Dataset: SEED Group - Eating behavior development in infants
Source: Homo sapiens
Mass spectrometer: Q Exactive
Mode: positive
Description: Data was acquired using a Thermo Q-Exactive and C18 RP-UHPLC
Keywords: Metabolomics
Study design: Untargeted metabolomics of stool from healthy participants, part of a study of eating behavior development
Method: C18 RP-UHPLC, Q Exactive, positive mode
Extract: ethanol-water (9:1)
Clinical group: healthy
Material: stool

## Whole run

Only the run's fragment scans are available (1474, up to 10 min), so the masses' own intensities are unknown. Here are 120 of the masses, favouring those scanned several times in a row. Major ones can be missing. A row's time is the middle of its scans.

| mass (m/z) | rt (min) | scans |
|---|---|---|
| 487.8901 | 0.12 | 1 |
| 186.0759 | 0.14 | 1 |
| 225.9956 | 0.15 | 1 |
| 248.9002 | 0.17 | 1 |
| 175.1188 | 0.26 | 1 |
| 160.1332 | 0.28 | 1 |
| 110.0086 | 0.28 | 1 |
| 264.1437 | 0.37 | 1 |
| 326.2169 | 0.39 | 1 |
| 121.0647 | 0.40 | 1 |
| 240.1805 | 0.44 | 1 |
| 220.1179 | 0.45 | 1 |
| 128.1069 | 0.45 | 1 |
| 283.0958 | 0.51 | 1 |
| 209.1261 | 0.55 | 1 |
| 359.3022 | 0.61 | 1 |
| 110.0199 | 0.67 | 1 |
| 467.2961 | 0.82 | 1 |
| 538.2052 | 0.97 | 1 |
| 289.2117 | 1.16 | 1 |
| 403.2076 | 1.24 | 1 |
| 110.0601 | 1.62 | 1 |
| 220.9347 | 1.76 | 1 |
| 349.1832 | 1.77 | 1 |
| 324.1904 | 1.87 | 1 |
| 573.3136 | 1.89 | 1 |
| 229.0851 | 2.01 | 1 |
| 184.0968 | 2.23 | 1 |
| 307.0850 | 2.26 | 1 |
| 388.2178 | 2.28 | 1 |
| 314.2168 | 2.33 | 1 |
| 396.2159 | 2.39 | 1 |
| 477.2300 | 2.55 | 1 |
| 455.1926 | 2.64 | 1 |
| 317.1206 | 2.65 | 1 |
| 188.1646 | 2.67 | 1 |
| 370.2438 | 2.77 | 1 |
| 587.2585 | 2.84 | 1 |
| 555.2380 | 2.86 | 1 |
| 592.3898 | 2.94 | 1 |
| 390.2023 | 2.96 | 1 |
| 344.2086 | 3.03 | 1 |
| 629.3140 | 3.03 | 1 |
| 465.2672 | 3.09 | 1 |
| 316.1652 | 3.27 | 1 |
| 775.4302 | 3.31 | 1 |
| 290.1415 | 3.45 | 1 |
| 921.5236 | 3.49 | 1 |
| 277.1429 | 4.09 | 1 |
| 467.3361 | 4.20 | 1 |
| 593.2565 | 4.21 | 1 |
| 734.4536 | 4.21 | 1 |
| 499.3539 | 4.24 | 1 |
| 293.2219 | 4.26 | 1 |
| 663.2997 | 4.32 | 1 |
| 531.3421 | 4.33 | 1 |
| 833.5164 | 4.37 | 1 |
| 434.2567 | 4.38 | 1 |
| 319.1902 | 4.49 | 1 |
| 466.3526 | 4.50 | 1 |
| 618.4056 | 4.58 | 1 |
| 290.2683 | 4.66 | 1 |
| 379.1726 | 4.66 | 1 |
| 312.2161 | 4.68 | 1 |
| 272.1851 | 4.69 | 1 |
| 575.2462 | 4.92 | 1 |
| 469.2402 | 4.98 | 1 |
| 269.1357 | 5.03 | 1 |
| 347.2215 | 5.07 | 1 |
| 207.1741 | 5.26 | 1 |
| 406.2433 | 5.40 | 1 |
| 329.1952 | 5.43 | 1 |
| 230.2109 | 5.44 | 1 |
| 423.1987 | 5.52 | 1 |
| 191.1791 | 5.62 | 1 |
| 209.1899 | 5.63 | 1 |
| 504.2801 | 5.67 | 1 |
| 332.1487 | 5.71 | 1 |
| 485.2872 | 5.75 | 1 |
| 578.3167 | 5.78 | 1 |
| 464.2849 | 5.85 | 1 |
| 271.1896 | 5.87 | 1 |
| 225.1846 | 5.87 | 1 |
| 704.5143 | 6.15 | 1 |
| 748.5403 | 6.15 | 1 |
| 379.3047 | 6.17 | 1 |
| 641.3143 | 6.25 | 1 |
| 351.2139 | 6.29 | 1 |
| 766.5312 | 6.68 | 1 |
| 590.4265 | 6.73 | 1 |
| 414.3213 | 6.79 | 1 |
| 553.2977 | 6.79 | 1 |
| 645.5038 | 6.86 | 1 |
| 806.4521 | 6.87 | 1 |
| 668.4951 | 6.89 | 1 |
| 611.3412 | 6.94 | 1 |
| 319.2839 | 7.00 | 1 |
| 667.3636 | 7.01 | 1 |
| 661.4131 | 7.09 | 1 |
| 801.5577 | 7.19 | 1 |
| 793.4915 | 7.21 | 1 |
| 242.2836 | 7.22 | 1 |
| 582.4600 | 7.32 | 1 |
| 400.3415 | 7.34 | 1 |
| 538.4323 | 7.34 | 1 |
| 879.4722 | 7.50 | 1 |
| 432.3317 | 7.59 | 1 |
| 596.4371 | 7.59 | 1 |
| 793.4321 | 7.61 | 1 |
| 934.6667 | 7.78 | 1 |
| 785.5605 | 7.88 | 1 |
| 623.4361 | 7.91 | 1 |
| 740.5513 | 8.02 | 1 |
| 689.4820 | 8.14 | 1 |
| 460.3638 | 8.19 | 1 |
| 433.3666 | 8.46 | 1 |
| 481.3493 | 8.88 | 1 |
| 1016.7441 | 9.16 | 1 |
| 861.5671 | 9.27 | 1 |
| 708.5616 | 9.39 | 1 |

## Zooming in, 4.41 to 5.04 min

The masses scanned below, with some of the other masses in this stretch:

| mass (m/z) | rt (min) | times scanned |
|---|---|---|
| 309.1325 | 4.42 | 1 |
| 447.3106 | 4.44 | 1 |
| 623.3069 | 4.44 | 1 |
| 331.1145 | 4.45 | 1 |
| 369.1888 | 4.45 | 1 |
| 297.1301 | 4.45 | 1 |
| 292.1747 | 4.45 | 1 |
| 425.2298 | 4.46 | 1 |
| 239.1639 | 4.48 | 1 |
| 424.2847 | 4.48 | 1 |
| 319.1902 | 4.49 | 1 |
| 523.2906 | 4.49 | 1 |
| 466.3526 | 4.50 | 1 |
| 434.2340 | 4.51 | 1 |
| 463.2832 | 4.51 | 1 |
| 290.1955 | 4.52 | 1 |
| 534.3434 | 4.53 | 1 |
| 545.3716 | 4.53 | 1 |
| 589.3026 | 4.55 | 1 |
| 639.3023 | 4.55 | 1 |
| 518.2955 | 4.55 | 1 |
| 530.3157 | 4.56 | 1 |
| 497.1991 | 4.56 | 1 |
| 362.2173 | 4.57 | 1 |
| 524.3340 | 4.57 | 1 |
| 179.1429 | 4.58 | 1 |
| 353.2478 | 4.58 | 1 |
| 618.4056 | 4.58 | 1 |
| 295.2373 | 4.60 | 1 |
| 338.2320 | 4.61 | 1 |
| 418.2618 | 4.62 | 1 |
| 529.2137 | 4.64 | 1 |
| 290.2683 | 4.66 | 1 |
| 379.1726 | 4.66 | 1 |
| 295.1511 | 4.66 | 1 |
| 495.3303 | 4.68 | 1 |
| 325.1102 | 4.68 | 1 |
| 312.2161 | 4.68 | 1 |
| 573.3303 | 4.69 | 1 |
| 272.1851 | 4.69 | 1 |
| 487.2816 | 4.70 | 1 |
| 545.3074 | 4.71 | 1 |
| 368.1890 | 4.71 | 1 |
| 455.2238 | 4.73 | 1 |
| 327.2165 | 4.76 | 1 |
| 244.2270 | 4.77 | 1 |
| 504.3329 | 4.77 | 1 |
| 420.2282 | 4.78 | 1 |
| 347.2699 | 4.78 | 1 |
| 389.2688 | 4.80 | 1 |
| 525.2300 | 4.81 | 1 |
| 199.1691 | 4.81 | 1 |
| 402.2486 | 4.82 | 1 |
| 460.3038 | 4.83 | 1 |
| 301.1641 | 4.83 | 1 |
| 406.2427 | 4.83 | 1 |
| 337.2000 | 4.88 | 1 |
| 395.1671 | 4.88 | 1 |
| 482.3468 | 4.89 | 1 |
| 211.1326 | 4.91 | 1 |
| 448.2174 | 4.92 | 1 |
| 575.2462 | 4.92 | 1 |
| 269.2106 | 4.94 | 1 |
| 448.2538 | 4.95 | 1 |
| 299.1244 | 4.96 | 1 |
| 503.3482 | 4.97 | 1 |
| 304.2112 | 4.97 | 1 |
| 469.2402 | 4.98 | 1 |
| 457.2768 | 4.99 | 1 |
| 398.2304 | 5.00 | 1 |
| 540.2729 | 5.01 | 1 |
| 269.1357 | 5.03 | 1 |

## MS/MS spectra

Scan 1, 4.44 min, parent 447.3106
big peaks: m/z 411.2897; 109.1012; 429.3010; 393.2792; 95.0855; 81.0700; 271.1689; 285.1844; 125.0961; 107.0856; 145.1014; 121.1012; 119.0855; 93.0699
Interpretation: Ion formula C27H43O5+; adduct and structure open. (p = 1.00). Likely class: Steroids and steroid derivatives.
Assigned peaks:
429.3010 C27H41O4+
411.2897 C27H39O3+
393.2792 C27H37O2+
285.1844 C19H25O2+
271.1689 C18H23O2+
145.1014 C11H13+
125.0961 C8H13O+
121.1012 C9H13+
119.0855 C9H11+
109.1012 C8H13+
107.0856 C8H11+
95.0855 C7H11+
93.0699 C7H9+
81.0700 C6H9+

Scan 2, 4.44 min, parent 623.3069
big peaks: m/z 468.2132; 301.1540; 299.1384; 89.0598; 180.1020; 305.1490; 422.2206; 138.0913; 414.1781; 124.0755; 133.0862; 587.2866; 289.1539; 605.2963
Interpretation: Likely formula C33H42N4O8 ([M+H]+, ion C33H43N4O8+). (p = 0.93). Likely class: Tetrapyrroles and derivatives.
Assigned peaks:
605.2963 C33H41N4O7+
587.2866 C33H39N4O6+
468.2132 C25H30N3O6+
422.2206 C25H30N2O4+•
414.1781 C22H26N2O6+•
305.1490 C16H21N2O4+
301.1540 C17H21N2O3+
299.1384 C17H19N2O3+
289.1539 C16H21N2O3+
180.1020 C10H14NO2+
138.0913 C8H12NO+
124.0755 C7H10NO+

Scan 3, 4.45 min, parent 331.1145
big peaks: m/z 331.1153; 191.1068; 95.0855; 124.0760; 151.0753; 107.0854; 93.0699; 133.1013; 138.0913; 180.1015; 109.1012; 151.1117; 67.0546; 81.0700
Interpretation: Low-mass fragments fit 151.1117 C10H15O+, 138.0913 C8H12NO+, 124.0760 C7H10NO+, 109.1012 C8H13+, 107.0854 C8H11+, 95.0855 C7H11+, 93.0699 C7H9+, 81.0700 C6H9+, 67.0546 C5H7+. Formula candidates: C14H23N2O3S2+ 0.36; C13H19N2O8+ 0.10.

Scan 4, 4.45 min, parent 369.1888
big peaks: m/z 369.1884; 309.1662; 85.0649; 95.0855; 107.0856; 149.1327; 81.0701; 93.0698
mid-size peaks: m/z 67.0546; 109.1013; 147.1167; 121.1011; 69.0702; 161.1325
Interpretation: Low-mass fragments fit 161.1325 C12H17+, 149.1327 C11H17+, 147.1167 C11H15+, 121.1011 C9H13+, 109.1013 C8H13+, 107.0856 C8H11+, 95.0855 C7H11+, 93.0698 C7H9+, 85.0649 C5H9O+, 81.0701 C6H9+, 69.0702 C5H9+, 67.0546 C5H7+.

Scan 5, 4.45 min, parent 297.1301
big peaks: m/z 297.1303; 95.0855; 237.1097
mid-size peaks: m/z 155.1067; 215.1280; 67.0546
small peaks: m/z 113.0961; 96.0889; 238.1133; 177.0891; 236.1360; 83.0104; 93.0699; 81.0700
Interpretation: Likely formula C13H22O6 ([M+Na]+, ion C13H22NaO6+). (p = 0.87).
Possible structures for C13H22O6 [M+Na]+ (probability):
5% (3,5-diacetyloxy-2,4-dimethylpentyl) acetate, CC(=O)OCC(C)C(OC(C)=O)C(C)COC(C)=O
5% 2,2-bis(acetyloxymethyl)pentyl acetate, CCCC(COC(C)=O)(COC(C)=O)COC(C)=O
4% 4,7-diacetyloxyheptyl acetate, CC(=O)OCCCC(CCCOC(C)=O)OC(C)=O
86% not listed
Assigned peaks:
297.1303 C13H22NaO6+ (precursor)
237.1097 C11H18NaO4+
215.1280 C11H19O4+
155.1067 C9H15O2+
113.0961 C7H13O+
95.0855 C7H11+
67.0546 C5H7+

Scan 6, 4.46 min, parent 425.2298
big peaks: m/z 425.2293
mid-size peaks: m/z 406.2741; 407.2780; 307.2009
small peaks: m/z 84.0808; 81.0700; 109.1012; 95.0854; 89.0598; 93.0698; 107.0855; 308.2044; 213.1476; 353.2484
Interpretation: Low-mass fragments fit 109.1012 C8H13+, 107.0855 C8H11+, 95.0854 C7H11+, 93.0698 C7H9+, 89.0598 C4H9O2+, 84.0808 C5H10N+, 81.0700 C6H9+.

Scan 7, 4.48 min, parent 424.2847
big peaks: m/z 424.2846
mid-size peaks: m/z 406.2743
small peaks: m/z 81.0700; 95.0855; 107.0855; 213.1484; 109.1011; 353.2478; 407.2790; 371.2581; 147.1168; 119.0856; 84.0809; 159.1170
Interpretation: Ion formula probably C27H38NO3+. (p = 0.70).
Assigned peaks:
424.2846 C27H38NO3+ (precursor)
406.2743 C27H36NO2+
371.2581 C24H35O3+
353.2478 C24H33O2+
213.1484 C12H21O3+
159.1170 C12H15+
147.1168 C11H15+
119.0856 C9H11+
109.1011 C8H13+
107.0855 C8H11+
95.0855 C7H11+
84.0809 C5H10N+
81.0700 C6H9+

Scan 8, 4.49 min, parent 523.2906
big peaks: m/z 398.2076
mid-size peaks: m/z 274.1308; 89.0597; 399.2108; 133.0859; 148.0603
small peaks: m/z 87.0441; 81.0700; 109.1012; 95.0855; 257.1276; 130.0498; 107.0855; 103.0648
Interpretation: Ion formula probably C23H48NaO9S+. The call may need more than this one scan. Much of the strong signal is not assigned to this ion.

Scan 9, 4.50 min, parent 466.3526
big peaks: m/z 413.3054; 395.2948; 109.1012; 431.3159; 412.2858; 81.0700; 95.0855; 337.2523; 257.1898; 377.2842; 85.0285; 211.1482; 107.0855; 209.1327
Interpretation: Likely formula C27H44O5 ([M+NH4]+, ion C27H48NO5+). (p = 0.93). Likely class: Steroids and steroid derivatives.
Possible structures for C27H44O5 [M+NH4]+ (probability):
15% 2-Deoxyecdysone, CC(C(O)CCC(C)(C)O)C1CCC2(O)C3=CC(=O)C4CC(O)CCC4(C)C3CCC12C
9% CC(C)CC1(O)CC(C)C2C1C(=O)C1C3C(O)C(O)C4CC(O)CCC4(C)C3CCC12C
5% 22-Deoxyecdysone, CC(CCCC(C)(C)O)C1CCC2(O)C3=CC(=O)C4CC(O)C(O)CC4(C)C3CCC12C
71% not listed
Assigned peaks:
431.3159 C27H43O4+
413.3054 C27H41O3+
395.2948 C27H39O2+
377.2842 C27H37O+
337.2523 C24H33O+
211.1482 C16H19+
209.1327 C16H17+
109.1012 C8H13+
107.0855 C8H11+
95.0855 C7H11+
85.0285 C4H5O2+
81.0700 C6H9+

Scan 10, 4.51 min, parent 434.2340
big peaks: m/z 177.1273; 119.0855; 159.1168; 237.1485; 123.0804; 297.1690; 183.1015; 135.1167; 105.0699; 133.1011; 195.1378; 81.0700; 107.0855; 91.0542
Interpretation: Low-mass fragments fit 159.1168 C12H15+, 135.1167 C10H15+, 123.0804 C8H11O+, 119.0855 C9H11+, 107.0855 C8H11+, 105.0699 C8H9+, 91.0542 C7H7+, 81.0700 C6H9+.

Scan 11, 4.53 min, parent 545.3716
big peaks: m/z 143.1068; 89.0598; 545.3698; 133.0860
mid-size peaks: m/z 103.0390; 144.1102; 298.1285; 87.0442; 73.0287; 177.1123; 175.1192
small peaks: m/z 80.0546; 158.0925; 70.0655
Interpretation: Likely formula C30H48N4O5 ([M+H]+, ion C30H49N4O5+). A better scan would help confirm this. (p = 0.72).
Assigned peaks:
545.3698 C30H49N4O5+ (precursor)
175.1192 C6H15N4O2+
158.0925 C6H12N3O2+
143.1068 C8H15O2+
103.0390 C4H7O3+
87.0442 C4H7O2+
73.0287 C3H5O2+
70.0655 C4H8N+

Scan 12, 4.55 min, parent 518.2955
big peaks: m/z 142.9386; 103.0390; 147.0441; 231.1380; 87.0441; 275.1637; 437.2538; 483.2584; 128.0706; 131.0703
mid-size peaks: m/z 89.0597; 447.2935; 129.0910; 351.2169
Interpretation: Ion formula C25H44NO10+; adduct and structure open. (p = 0.92).
Assigned peaks:
483.2584 C25H39O9+
447.2935 C23H43O8+
437.2538 C24H37O7+
351.2169 C20H31O5+
275.1637 C17H23O3+
231.1380 C15H19O2+
147.0441 C9H7O2+
131.0703 C6H11O3+
129.0910 C7H13O2+
103.0390 C4H7O3+
89.0597 C4H9O2+
87.0441 C4H7O2+

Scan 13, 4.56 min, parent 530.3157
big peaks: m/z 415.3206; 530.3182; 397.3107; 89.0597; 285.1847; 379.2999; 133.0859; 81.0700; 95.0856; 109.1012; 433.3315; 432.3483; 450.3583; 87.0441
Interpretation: Mass differences fit SO3 to 450.3583. Low-mass fragments fit 109.1012 C8H13+, 95.0856 C7H11+, 89.0597 C4H9O2+, 87.0441 C4H7O2+, 81.0700 C6H9+.

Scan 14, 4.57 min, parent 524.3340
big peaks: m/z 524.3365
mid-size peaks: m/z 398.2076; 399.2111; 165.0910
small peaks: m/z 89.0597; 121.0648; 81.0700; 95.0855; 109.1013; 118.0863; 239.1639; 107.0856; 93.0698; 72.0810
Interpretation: Low-mass fragments fit 121.0648 C8H9O+, 118.0863 C5H12NO2+, 109.1013 C8H13+, 107.0856 C8H11+, 95.0855 C7H11+, 93.0698 C7H9+, 89.0597 C4H9O2+, 81.0700 C6H9+, 72.0810 C4H10N+.

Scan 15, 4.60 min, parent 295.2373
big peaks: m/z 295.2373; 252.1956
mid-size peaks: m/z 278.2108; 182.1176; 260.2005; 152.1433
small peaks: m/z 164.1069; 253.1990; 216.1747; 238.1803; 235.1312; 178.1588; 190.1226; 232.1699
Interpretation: Ion formula C17H31N2O2+; adduct and structure open. (p = 0.90).
Assigned peaks:
295.2373 C17H31N2O2+ (precursor)
278.2108 C17H28NO2+
260.2005 C17H26NO+
252.1956 C15H26NO2+
238.1803 C14H24NO2+
216.1747 C15H22N+
182.1176 C10H16NO2+
164.1069 C10H14NO+
152.1433 C10H18N+

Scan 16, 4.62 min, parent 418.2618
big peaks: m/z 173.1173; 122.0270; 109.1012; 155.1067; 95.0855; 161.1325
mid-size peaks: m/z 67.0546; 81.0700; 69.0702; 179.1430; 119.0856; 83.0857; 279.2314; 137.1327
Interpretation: Likely formula C21H39NO5S ([M+H]+, ion C21H40NO5S+). (p = 0.93).
Assigned peaks:
279.2314 C18H31O2+
179.1430 C12H19O+
173.1173 C9H17O3+
161.1325 C12H17+
155.1067 C9H15O2+
137.1327 C10H17+
122.0270 C3H8NO2S+
119.0856 C9H11+
109.1012 C8H13+
95.0855 C7H11+
83.0857 C6H11+
81.0700 C6H9+
69.0702 C5H9+
67.0546 C5H7+

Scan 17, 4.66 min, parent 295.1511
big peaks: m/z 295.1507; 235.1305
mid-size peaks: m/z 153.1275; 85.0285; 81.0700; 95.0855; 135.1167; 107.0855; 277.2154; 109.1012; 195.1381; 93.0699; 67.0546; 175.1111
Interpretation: Ion formula C14H24NaO5+; adduct and structure open. Another ion of the same compound would help confirm this. (p = 0.92).
Assigned peaks:
295.1507 C14H24NaO5+ (precursor)
235.1305 C12H20NaO3+
195.1381 C12H19O2+
175.1111 C12H15O+
153.1275 C10H17O+
135.1167 C10H15+
109.1012 C8H13+
107.0855 C8H11+
95.0855 C7H11+
93.0699 C7H9+
85.0285 C4H5O2+
81.0700 C6H9+
67.0546 C5H7+

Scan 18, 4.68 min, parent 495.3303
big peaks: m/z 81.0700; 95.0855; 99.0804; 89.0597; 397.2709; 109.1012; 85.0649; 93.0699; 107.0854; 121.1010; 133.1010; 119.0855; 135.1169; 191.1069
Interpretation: Likely formula C28H46O7 ([M+H]+, ion C28H47O7+). (p = 0.85).
Assigned peaks:
191.1069 C12H15O2+
135.1169 C10H15+
121.1010 C9H13+
119.0855 C9H11+
109.1012 C8H13+
107.0854 C8H11+
99.0804 C6H11O+
95.0855 C7H11+
93.0699 C7H9+
85.0649 C5H9O+
81.0700 C6H9+

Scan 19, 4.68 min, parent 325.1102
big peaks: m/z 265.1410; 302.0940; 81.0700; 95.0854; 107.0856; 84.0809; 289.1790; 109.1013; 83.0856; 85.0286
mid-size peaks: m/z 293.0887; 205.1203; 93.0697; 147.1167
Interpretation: Low-mass fragments fit 147.1167 C11H15+, 109.1013 C8H13+, 107.0856 C8H11+, 95.0854 C7H11+, 93.0697 C7H9+, 85.0286 C4H5O2+, 84.0809 C5H10N+, 83.0856 C6H11+, 81.0700 C6H9+.

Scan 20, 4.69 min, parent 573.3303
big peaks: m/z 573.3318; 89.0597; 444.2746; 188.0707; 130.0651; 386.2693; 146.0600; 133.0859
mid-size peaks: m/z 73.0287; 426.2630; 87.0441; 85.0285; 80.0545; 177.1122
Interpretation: Ion formula probably C35H45N2O5+. (p = 0.68).
Assigned peaks:
573.3318 C35H45N2O5+ (precursor)
444.2746 C26H38NO5+
426.2630 C26H36NO4+
386.2693 C24H36NO3+
188.0707 C11H10NO2+
146.0600 C9H8NO+
130.0651 C9H8N+
87.0441 C4H7O2+
85.0285 C4H5O2+
73.0287 C3H5O2+

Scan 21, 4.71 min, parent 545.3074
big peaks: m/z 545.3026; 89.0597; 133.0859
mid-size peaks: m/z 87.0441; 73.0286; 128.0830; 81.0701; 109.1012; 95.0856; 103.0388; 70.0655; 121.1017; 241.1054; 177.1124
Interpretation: Low-mass fragments fit 121.1017 C9H13+, 109.1012 C8H13+, 103.0388 C4H7O3+, 95.0856 C7H11+, 89.0597 C4H9O2+, 87.0441 C4H7O2+, 81.0701 C6H9+, 73.0286 C3H5O2+, 70.0655 C4H8N+. Formula candidates: C26H45N2O10+ 0.26.

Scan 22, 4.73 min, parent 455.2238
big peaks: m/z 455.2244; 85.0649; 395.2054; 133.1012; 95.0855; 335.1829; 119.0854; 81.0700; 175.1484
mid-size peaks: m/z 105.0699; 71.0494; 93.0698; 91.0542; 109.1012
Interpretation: Likely formula C21H36O9 ([M+Na]+, ion C21H36NaO9+). (p = 0.77).
Assigned peaks:
455.2244 C21H36NaO9+ (precursor)
335.1829 C17H28NaO5+
175.1484 C13H19+
119.0854 C9H11+
109.1012 C8H13+
105.0699 C8H9+
95.0855 C7H11+
93.0698 C7H9+
91.0542 C7H7+
85.0649 C5H9O+
81.0700 C6H9+
71.0494 C4H7O+

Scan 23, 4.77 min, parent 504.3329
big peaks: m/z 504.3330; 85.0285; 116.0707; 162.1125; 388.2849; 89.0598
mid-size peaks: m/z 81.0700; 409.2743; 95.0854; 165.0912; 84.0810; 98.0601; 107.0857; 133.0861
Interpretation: Ion formula probably C29H46NO6+. (p = 0.59).
Assigned peaks:
504.3330 C29H46NO6+ (precursor)
409.2743 C27H37O3+
388.2849 C24H38NO3+
165.0912 C10H13O2+
162.1125 C7H16NO3+
116.0707 C5H10NO2+
107.0857 C8H11+
98.0601 C5H8NO+
95.0854 C7H11+
85.0285 C4H5O2+
84.0810 C5H10N+
81.0700 C6H9+

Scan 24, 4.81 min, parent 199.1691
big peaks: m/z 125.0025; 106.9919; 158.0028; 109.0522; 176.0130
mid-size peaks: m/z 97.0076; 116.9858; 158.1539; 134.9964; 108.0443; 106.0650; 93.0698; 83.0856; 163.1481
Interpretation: Ion formula C12H23O2+; adduct and structure open. A better scan would help confirm this. Much of the strong signal is not assigned to this ion.

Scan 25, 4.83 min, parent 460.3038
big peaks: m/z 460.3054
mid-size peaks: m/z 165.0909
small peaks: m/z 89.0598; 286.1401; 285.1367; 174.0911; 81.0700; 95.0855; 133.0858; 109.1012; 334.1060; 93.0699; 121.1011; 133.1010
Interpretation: Ion formula probably C27H42NO5+. A better scan would help confirm this. (p = 0.84).
Assigned peaks:
460.3054 C27H42NO5+ (precursor)
285.1367 C17H19NO3+•
174.0911 C11H12NO+
165.0909 C10H13O2+
121.1011 C9H13+
109.1012 C8H13+
95.0855 C7H11+
93.0699 C7H9+
81.0700 C6H9+

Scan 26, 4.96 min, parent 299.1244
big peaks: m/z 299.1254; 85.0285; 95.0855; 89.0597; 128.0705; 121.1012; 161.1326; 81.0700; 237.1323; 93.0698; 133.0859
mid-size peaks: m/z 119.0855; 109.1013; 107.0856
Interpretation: Low-mass fragments fit 161.1326 C12H17+, 128.0705 C6H10NO2+, 121.1012 C9H13+, 119.0855 C9H11+, 109.1013 C8H13+, 107.0856 C8H11+, 95.0855 C7H11+, 93.0698 C7H9+, 89.0597 C4H9O2+, 85.0285 C4H5O2+, 81.0700 C6H9+. Formula candidates: C13H19N2O6+ 0.09.

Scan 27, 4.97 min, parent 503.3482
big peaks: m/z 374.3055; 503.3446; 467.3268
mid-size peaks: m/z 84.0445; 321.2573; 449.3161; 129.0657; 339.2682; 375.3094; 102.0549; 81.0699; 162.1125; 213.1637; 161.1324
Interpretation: Mass differences fit 2 H2O to 467.3268, 3 H2O to 449.3161, C5H7NO3 to 374.3055. Formula candidates: C29H47N2O5+ 0.89. Under C29H47N2O5+: assigned ions: 467.3268 C29H43N2O3+, 449.3161 C29H41N2O2+, 374.3055 C24H40NO2+, 339.2682 C24H35O+, 321.2573 C24H33+, 213.1637 C16H21+, 162.1125 C7H16NO3+, 161.1324 C12H17+, 129.0657 C5H9N2O2+, 102.0549 C4H8NO2+, 84.0445 C4H6NO+, 81.0699 C6H9+.

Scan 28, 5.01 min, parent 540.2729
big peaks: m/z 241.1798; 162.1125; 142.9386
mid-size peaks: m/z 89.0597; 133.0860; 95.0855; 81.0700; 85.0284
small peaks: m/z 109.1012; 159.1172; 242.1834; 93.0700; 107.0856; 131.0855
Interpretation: Low-mass fragments fit 162.1125 C7H16NO3+, 95.0855 C7H11+, 89.0597 C4H9O2+, 85.0284 C4H5O2+, 81.0700 C6H9+. Formula candidates: C26H42N3O7S+ 0.20; C34H38NO5+ 0.18.

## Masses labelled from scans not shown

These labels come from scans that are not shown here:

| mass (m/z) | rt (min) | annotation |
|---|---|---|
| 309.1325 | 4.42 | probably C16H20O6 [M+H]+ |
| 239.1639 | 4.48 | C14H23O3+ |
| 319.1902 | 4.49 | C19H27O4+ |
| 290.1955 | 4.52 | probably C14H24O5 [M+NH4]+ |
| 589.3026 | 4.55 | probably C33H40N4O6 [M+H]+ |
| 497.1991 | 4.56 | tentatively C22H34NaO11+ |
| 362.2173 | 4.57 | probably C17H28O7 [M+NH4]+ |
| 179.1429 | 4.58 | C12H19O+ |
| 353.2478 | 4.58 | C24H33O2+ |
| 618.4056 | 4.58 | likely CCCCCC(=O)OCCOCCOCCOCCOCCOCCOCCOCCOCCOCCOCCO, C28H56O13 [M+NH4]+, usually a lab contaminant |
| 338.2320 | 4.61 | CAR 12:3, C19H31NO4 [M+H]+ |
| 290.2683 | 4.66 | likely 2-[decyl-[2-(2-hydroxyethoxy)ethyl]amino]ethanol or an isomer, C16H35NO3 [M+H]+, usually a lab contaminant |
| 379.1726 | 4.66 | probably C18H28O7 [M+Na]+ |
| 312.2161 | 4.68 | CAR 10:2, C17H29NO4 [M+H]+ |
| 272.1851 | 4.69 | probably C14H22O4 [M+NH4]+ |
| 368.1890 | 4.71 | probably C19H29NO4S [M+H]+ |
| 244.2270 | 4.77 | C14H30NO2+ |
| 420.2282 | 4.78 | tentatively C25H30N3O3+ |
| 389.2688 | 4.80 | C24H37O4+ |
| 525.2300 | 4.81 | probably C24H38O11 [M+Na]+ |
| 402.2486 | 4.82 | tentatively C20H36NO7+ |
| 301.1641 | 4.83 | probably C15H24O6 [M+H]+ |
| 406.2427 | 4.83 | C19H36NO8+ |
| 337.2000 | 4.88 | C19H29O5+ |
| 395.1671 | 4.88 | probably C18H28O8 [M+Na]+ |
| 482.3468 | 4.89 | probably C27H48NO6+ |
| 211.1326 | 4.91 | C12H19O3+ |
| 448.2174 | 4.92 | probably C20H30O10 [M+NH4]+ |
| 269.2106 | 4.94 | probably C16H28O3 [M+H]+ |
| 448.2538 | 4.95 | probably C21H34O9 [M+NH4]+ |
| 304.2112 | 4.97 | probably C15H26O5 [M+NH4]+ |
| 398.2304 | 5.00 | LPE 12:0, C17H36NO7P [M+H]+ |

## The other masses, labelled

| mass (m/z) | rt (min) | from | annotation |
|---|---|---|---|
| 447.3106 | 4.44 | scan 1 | C27H43O5+ |
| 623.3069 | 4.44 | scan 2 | probably C33H42N4O8 [M+H]+ |
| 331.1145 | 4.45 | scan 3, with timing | probably [M+Na]+ of the molecule that gives 309.1325 (C16H20O6) |
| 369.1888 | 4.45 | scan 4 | unlabelled |
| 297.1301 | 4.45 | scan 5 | probably C13H22O6 [M+Na]+ |
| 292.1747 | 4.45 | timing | probably [M+NH4]+ of the molecule that gives 297.1301 (C13H22O6) |
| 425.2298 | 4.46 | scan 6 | unlabelled |
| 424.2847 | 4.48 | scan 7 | tentatively C27H38NO3+ |
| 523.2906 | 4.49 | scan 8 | tentatively C23H48NaO9S+ (the spectrum may be mixed) |
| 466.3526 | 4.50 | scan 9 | probably C27H44O5 [M+NH4]+ |
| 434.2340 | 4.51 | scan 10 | unlabelled |
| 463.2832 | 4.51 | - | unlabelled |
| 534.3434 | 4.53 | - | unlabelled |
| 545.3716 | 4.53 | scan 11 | probably C30H48N4O5 [M+H]+ |
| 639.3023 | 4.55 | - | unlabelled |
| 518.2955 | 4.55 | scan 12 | C25H44NO10+ |
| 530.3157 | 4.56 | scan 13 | unlabelled |
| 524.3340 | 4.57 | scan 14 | unlabelled |
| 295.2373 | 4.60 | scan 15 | C17H31N2O2+ |
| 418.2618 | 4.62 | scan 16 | probably C21H39NO5S [M+H]+ |
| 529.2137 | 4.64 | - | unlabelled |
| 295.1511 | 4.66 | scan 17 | probably C14H24NaO5+ |
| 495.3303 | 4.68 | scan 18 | probably C28H46O7 [M+H]+ |
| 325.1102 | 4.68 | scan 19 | unlabelled |
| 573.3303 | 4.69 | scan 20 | tentatively C35H45N2O5+ |
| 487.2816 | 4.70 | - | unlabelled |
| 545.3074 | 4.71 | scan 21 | unlabelled |
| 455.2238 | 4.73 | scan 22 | probably C21H36O9 [M+Na]+ |
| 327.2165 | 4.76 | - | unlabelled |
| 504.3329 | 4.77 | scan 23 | tentatively C29H46NO6+ |
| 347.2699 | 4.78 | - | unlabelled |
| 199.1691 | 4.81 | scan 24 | probably C12H23O2+ (the spectrum may be mixed) |
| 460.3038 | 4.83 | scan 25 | tentatively C27H42NO5+ |
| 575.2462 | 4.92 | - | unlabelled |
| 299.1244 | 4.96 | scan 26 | unlabelled |
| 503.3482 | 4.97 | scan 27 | unlabelled |
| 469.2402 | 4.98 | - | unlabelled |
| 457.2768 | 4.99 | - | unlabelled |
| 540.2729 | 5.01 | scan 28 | unlabelled |
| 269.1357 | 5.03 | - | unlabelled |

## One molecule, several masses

- At 4.42 min, 2 masses probably come from one molecule, C16H20O6: 309.1325 [M+H]+ and 331.1145 [M+Na]+.
- At 4.45 min, 2 masses probably come from one molecule, C13H22O6: 297.1301 [M+Na]+ and 292.1747 [M+NH4]+.